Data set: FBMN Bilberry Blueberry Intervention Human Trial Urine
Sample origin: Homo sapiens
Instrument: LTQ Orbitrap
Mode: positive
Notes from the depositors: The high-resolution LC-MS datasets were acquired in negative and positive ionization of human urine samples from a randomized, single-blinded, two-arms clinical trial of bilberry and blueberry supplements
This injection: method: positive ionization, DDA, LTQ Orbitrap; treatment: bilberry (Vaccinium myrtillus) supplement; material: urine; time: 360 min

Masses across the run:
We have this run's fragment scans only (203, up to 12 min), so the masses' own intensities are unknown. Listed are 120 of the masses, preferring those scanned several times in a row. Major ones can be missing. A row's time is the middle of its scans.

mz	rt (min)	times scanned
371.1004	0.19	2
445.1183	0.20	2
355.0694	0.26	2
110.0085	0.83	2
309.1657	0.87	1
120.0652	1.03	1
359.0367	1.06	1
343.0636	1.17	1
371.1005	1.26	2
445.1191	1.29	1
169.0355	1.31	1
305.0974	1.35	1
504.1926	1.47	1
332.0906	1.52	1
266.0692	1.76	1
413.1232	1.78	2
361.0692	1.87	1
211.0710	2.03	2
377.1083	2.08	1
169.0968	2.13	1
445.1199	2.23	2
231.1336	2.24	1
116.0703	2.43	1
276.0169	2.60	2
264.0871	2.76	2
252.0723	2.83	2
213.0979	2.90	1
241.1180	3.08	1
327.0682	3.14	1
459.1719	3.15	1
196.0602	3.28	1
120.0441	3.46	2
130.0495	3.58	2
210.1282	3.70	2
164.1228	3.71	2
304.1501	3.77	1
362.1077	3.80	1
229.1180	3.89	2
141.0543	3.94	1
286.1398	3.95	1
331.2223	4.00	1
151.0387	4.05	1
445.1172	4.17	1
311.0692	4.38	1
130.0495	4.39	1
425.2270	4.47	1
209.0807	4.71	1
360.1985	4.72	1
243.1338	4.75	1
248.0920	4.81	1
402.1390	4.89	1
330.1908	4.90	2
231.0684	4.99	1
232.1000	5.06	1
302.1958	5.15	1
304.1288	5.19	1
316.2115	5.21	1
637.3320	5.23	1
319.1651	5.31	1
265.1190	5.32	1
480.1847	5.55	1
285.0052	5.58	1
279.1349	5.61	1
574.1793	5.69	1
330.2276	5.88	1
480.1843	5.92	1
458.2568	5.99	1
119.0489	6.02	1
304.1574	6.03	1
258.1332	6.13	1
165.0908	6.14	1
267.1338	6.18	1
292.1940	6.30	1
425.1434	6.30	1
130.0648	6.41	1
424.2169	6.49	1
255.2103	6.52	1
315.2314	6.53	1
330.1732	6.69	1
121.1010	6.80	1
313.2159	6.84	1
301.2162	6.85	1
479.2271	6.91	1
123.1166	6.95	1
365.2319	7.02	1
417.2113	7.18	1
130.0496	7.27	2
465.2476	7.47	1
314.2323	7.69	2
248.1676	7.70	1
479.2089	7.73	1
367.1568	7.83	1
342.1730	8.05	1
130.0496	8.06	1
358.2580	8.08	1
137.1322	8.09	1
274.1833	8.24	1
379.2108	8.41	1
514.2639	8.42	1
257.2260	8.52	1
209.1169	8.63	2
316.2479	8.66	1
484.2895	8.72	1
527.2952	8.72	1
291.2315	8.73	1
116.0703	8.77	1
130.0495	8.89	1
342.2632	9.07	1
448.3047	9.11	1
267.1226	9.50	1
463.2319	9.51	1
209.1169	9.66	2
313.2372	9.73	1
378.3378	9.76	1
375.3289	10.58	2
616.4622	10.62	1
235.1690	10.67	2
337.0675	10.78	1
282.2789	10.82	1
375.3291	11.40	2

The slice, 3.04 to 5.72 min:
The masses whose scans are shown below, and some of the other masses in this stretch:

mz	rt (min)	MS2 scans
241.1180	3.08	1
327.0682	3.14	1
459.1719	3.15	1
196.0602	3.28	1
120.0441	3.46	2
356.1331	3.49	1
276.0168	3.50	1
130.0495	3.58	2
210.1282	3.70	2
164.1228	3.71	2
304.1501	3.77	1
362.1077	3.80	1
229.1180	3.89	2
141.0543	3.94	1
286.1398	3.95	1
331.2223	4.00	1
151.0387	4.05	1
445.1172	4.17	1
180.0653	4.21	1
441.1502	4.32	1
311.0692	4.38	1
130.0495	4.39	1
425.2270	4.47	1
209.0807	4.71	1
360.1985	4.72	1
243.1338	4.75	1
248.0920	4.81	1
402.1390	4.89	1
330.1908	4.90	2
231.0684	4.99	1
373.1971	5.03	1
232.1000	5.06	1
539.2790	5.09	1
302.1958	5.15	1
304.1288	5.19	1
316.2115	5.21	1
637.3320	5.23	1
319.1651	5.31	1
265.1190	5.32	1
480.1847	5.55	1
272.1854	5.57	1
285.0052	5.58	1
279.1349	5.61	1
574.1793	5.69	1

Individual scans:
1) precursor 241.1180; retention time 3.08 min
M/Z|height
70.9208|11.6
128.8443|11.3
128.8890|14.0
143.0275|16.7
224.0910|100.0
Composition C11H17N2O4+; not identified further.
Peaks: 224.0910: C11H14NO4+

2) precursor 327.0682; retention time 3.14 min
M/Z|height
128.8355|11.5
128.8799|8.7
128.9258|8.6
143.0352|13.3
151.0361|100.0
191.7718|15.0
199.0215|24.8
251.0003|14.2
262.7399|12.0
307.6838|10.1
Tentative composition C12H16NaO9+. This scan alone may not settle the call.
Peaks: 199.0215: C6H8NaO6+; 151.0361: C6H8NaO3+

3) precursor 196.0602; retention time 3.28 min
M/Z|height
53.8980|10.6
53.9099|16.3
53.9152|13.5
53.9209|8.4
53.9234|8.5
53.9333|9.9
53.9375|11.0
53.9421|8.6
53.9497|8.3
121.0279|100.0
Composition C9H10NO4+; not identified further.
Peaks: 121.0279: C7H5O2+

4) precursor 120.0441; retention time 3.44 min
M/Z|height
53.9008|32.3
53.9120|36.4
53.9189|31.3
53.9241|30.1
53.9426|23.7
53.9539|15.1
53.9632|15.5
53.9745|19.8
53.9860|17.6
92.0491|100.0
Tentative composition C7H6NO+. This scan alone may not settle the call. Some main peaks are unassigned, so the spectrum may be mixed.

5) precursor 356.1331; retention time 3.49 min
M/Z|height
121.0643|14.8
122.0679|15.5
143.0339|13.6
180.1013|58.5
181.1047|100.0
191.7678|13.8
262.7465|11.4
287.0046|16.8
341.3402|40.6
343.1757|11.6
Losses from the precursor: C6H8O6 to 180.1013.

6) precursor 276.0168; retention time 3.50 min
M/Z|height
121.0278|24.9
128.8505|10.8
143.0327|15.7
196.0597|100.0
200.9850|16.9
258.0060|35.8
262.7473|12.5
Likely 4-Hydroxyhippuric acid sulfate, O=C(O)CNC(=O)c1cccc(OS(=O)(=O)O)c1 or a close isomer (C9H9NO7S, [M+H]+).
Peaks: 258.0060: C9H8NO6S+; 200.9850: C7H5O5S+; 196.0597: C9H10NO4+; 121.0278: C7H5O2+
Possible structures for C9H9NO7S [M+H]+ (probability): 4-Hydroxyhippuric acid sulfate, O=C(O)CNC(=O)c1cccc(OS(=O)(=O)O)c1: 30%; O=C(O)CNC(=O)c1ccccc1OS(=O)(=O)O (in silico): 5%; something else: 65%

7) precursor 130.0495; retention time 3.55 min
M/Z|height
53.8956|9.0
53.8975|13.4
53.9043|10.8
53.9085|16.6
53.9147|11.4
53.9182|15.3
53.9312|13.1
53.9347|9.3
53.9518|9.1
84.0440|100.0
C5H8NO3+; most likely C5H7NO3 as [M+H]+. No structure assigned. This scan alone may not settle the call.
Peaks: 84.0440: C4H6NO+
Possible structures for C5H7NO3 [M+H]+ (probability): Pyroglutamic acid, O=C1CCC(C(=O)O)N1: 23%; 4-hydroxy-2,3-dihydro-1H-pyrrole-2-carboxylic acid, O=C(O)C1CC(O)=CN1: 9%; 3,4-dihydro-2H-1,4-oxazine-3-carboxylic acid, O=C(O)C1COC=CN1: 8%; something else: 60%

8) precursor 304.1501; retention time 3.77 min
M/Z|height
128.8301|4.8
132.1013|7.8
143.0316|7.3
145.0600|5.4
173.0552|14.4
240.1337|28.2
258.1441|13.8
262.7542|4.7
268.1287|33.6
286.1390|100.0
C12H22N3O6+; most likely C12H21N3O6 as [M+H]+. No structure assigned.
Peaks: 286.1390: C12H20N3O5+; 268.1287: C12H18N3O4+; 258.1441: C11H20N3O4+; 240.1337: C11H18N3O3+; 173.0552: C6H9N2O4+; 145.0600: C5H9N2O3+; 132.1013: C6H14NO2+

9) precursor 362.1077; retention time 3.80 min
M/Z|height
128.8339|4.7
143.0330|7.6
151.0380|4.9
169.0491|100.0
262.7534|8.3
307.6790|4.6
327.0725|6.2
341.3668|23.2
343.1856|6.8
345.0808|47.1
C14H20NO10+; most likely C14H16O10 as [M+NH4]+. No structure assigned.
Peaks: 345.0808: C14H17O10+; 169.0491: C8H9O4+; 151.0380: C8H7O3+

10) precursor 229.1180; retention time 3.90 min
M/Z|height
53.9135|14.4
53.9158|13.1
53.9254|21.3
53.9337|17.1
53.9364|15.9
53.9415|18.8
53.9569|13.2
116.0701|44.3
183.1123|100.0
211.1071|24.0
C10H17N2O4+; most likely C10H16N2O4 as [M+H]+. No structure assigned. Some main peaks are unassigned, so the spectrum may be mixed.

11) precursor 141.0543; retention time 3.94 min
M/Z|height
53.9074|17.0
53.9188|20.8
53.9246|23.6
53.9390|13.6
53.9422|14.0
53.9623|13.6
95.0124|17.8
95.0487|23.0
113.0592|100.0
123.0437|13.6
Composition C7H9O3+; not identified further. Some main peaks are unassigned, so the spectrum may be mixed.

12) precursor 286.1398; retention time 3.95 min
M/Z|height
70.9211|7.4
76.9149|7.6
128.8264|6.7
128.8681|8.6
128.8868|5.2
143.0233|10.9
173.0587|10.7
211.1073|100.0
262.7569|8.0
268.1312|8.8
C12H20N3O5+; most likely C12H19N3O5 as [M+H]+. No structure assigned. This scan alone may not settle the call.
Peaks: 211.1073: C10H15N2O3+; 173.0587: C11H9O2+

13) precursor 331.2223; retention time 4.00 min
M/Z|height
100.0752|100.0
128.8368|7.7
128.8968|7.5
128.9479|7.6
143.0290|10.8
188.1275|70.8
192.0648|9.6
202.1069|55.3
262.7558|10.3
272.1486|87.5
Tentative composition C16H31N2O5+.
Peaks: 272.1486: C13H22NO5+; 202.1069: C9H16NO4+; 188.1275: C9H18NO3+; 100.0752: C5H10NO+

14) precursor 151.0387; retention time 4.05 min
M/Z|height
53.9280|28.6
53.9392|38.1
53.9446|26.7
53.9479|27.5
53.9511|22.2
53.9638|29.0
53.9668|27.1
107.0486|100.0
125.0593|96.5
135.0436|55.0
Composition C8H7O3+; not identified further. Some main peaks are unassigned, so the spectrum may be mixed.

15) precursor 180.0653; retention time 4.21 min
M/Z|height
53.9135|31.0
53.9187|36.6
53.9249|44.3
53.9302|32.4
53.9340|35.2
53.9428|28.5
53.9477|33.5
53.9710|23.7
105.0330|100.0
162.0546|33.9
Composition C9H10NO3+; not identified further. This scan alone may not settle the call. Some main peaks are unassigned, so the spectrum may be mixed.

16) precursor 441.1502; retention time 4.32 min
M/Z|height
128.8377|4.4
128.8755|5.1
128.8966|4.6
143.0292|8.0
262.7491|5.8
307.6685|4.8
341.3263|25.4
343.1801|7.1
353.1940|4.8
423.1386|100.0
Ranked ion formulas (unconfirmed): C19H25N2O10+, score 0.71. The first would be C19H24N2O10 as [M+H]+. Losses from the precursor: H2O to 423.1386.

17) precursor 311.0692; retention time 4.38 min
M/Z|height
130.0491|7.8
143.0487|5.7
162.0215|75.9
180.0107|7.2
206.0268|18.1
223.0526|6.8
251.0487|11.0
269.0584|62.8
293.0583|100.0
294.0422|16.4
C13H15N2O5S+; most likely C13H14N2O5S as [M+H]+. No structure assigned. Likely class: Carboxylic acids and derivatives.
Peaks: 294.0422: C13H12NO5S+; 293.0583: C13H13N2O4S+; 269.0584: C11H13N2O4S+; 251.0487: C11H11N2O3S+; 223.0526: C10H11N2O2S+; 206.0268: C10H8NO2S+; 180.0107: C8H6NO2S+; 162.0215: C5H8NO3S+; 143.0487: C10H7O+; 130.0491: C5H8NO3+

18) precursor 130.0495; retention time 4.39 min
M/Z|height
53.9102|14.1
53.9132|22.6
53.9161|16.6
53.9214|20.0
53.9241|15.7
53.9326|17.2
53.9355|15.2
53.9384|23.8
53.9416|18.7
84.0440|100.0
Composition C5H8NO3+; not identified further. This scan alone may not settle the call. Some main peaks are unassigned, so the spectrum may be mixed.

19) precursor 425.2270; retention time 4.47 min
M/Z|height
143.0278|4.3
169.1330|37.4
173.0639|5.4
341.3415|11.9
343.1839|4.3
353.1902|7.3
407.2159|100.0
Losses from the precursor: H2O to 407.2159.

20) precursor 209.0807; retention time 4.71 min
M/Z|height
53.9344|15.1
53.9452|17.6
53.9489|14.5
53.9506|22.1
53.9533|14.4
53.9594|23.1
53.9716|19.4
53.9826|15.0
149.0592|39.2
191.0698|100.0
C11H13O4+; most likely C11H12O4 as [M+H]+. No structure assigned. Some main peaks are unassigned, so the spectrum may be mixed.

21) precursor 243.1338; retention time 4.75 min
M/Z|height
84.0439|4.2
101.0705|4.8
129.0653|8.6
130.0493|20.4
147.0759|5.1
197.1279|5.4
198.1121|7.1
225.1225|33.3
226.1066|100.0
C11H19N2O4+; most likely C11H18N2O4 as [M+H]+. No structure assigned.
Peaks: 226.1066: C11H16NO4+; 225.1225: C11H17N2O3+; 198.1121: C10H16NO3+; 197.1279: C10H17N2O2+; 147.0759: C5H11N2O3+; 130.0493: C5H8NO3+; 129.0653: C5H9N2O2+; 101.0705: C4H9N2O+; 84.0439: C4H6NO+

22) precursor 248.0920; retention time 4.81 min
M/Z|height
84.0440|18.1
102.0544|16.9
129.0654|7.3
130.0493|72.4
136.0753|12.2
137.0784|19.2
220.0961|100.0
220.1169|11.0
Likely N-Phenylacetylglutamic acid, O=C(O)CCC(NC(=O)Cc1ccccc1)C(=O)O (C13H15NO5, [M+H-H2O]+).
Peaks: 220.0961: C12H14NO3+; 136.0753: C8H10NO+ from *NC(=O)Cc1ccccc1; 130.0493: C5H8NO3+; 102.0544: C4H8NO2+; 84.0440: C4H6NO+
Possible structures for C13H15NO5 [M+H-H2O]+ (probability): N-Phenylacetylglutamic acid, O=C(O)CCC(NC(=O)Cc1ccccc1)C(=O)O: 70%; something else: 30%

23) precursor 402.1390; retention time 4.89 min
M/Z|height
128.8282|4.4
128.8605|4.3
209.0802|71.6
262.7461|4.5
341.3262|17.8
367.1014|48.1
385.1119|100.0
C17H24NO10+; most likely C17H20O10 as [M+NH4]+. No structure assigned. This scan alone may not settle the call.
Peaks: 385.1119: C17H21O10+; 367.1014: C17H19O9+; 209.0802: C11H13O4+

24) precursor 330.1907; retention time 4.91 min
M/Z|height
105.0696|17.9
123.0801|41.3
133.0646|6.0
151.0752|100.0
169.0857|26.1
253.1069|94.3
Composition C16H28NO6+; not identified further.
Peaks: 253.1069: C13H17O5+; 169.0857: C9H13O3+; 151.0752: C9H11O2+; 133.0646: C9H9O+; 123.0801: C8H11O+; 105.0696: C8H9+

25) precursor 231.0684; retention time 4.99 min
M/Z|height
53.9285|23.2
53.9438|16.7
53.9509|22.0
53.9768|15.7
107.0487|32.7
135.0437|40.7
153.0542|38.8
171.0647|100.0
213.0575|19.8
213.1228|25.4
Tentative composition C10H15O4S+. The call may need more than this one scan.
Peaks: 213.0575: C10H13O3S+; 171.0647: C8H11O4+; 153.0542: C8H9O3+; 135.0437: C8H7O2+; 107.0487: C7H7O+

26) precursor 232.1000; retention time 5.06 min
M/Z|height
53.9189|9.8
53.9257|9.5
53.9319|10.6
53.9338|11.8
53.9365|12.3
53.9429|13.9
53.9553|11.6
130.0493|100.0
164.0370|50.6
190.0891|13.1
Tentative composition C10H18NO3S+.
Peaks: 190.0891: C8H16NO2S+; 164.0370: C5H10NO3S+; 130.0493: C5H8NO3+

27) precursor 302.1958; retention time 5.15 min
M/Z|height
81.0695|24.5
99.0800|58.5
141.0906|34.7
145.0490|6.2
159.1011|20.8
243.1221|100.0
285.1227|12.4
Composition C15H28NO5+; not identified further.
Peaks: 243.1221: C12H19O5+; 159.1011: C8H15O3+; 145.0490: C6H9O4+; 141.0906: C8H13O2+; 99.0800: C6H11O+; 81.0695: C6H9+

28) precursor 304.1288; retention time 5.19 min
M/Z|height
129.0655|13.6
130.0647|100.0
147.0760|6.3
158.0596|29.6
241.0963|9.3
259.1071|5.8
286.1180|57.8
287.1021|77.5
C15H18N3O4+; most likely C15H17N3O4 as [M+H]+. No structure assigned.
Peaks: 287.1021: C15H15N2O4+; 286.1180: C15H16N3O3+; 259.1071: C14H15N2O3+; 241.0963: C14H13N2O2+; 158.0596: C10H8NO+; 147.0760: C5H11N2O3+; 130.0647: C9H8N+; 129.0655: C5H9N2O2+
Possible structures for C15H17N3O4 [M+H]+ (probability): indol-3-ylacetylglutamine, NC(=O)CCC(NC(=O)Cc1c[nH]c2ccccc12)C(=O)O: 38%; NC(=O)CCC(NC(=O)Cc1cc2ccccc2[nH]1)C(=O)O: 4%; something else: 58%

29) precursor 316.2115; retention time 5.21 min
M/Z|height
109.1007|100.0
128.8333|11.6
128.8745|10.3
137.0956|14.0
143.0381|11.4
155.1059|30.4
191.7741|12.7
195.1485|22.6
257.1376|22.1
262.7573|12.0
Composition C16H30NO5+; not identified further.
Peaks: 257.1376: C13H21O5+; 155.1059: C9H15O2+; 137.0956: C9H13O+; 109.1007: C8H13+

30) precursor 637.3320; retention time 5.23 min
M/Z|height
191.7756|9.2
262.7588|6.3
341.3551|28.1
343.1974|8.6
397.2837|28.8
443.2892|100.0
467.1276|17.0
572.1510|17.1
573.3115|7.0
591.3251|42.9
Ranked ion formulas (unconfirmed): C32H49N2O11+, score 0.61. Under C32H49N2O11+: assigned product ions: 591.3251 C31H47N2O9+, 467.1276 C20H23N2O11+, 443.2892 C26H39N2O4+, 397.2837 C25H37N2O2+. Losses from the precursor: CH2O2 to 591.3251.

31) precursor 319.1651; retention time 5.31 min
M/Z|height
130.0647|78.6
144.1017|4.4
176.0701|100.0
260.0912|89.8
C17H23N2O4+; most likely C17H22N2O4 as [M+H]+. No structure assigned.
Peaks: 260.0912: C14H14NO4+; 176.0701: C10H10NO2+; 144.1017: C7H14NO2+; 130.0647: C9H8N+
Possible structures for C17H22N2O4 [M+H]+ (probability): C[N+](C)(C)CC(CC(=O)[O-])OC(=O)Cc1c[nH]c2ccccc12: 49%; something else: 51%

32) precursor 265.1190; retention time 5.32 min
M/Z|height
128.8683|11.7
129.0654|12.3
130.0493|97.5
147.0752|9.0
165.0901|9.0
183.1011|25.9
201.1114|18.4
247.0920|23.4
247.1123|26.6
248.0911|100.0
Tentative composition C13H17N2O4+. This scan alone may not settle the call.
Peaks: 248.0911: C13H14NO4+; 183.1011: C10H15O3+; 165.0901: C10H13O2+; 147.0752: C5H11N2O3+; 130.0493: C5H8NO3+; 129.0654: C5H9N2O2+

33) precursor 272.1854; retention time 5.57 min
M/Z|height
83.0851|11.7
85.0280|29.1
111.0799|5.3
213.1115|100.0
Composition C14H26NO4+; not identified further.
Peaks: 213.1115: C11H17O4+; 111.0799: C7H11O+; 85.0280: C4H5O2+; 83.0851: C6H11+

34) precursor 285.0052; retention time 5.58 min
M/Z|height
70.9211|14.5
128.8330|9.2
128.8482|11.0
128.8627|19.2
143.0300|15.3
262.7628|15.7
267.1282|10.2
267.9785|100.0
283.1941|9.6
Ranked ion formulas (unconfirmed): C11H14BrN2S+, score 0.08. Losses from the precursor: NH3 to 267.9785.

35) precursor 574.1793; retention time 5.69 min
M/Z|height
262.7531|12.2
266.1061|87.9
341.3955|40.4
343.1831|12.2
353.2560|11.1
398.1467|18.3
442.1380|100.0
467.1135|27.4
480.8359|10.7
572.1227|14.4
Losses from the precursor: C5H8O4 to 442.1380, C6H8O6 to 398.1467.

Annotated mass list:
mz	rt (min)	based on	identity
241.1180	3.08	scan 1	C11H17N2O4+
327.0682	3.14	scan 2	tentatively C12H16NaO9+
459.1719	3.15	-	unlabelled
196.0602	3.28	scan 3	C9H10NO4+
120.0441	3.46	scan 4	tentatively C7H6NO+ (the spectrum may be mixed)
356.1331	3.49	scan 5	unlabelled
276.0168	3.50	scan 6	likely 4-Hydroxyhippuric acid sulfate or an isomer, C9H9NO7S [M+H]+
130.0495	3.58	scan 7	probably C5H7NO3 [M+H]+
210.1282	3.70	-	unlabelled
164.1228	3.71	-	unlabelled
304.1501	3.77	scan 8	probably C12H21N3O6 [M+H]+
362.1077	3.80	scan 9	probably C14H16O10 [M+NH4]+
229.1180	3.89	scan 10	probably C10H16N2O4 [M+H]+ (the spectrum may be mixed)
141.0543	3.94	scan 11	probably C7H9O3+ (the spectrum may be mixed)
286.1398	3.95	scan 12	probably C12H19N3O5 [M+H]+
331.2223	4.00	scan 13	tentatively C16H31N2O5+
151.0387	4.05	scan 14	probably C8H7O3+ (the spectrum may be mixed)
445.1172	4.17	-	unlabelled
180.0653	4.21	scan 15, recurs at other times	probably C9H10NO3+ (the spectrum may be mixed) (perhaps background, or a peak's tail)
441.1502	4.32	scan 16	unlabelled
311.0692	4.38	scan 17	probably C13H14N2O5S [M+H]+
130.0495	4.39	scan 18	probably C5H8NO3+ (the spectrum may be mixed)
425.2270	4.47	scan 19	unlabelled
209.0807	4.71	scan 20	probably C11H12O4 [M+H]+ (the spectrum may be mixed)
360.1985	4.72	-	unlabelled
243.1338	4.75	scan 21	probably C11H18N2O4 [M+H]+
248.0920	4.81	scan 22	likely N-Phenylacetylglutamic acid, C13H15NO5 [M+H-H2O]+
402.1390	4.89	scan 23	probably C17H20O10 [M+NH4]+
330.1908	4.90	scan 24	C16H28NO6+
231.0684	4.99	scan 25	tentatively C10H15O4S+
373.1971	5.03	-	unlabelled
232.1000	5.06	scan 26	tentatively C10H18NO3S+
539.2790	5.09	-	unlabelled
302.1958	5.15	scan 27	C15H28NO5+
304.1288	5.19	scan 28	probably C15H17N3O4 [M+H]+
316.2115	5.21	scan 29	C16H30NO5+
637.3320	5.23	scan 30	unlabelled
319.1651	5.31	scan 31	probably C17H22N2O4 [M+H]+
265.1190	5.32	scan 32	tentatively C13H17N2O4+
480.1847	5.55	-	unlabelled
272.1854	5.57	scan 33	C14H26NO4+
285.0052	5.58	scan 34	unlabelled
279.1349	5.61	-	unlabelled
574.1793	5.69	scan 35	unlabelled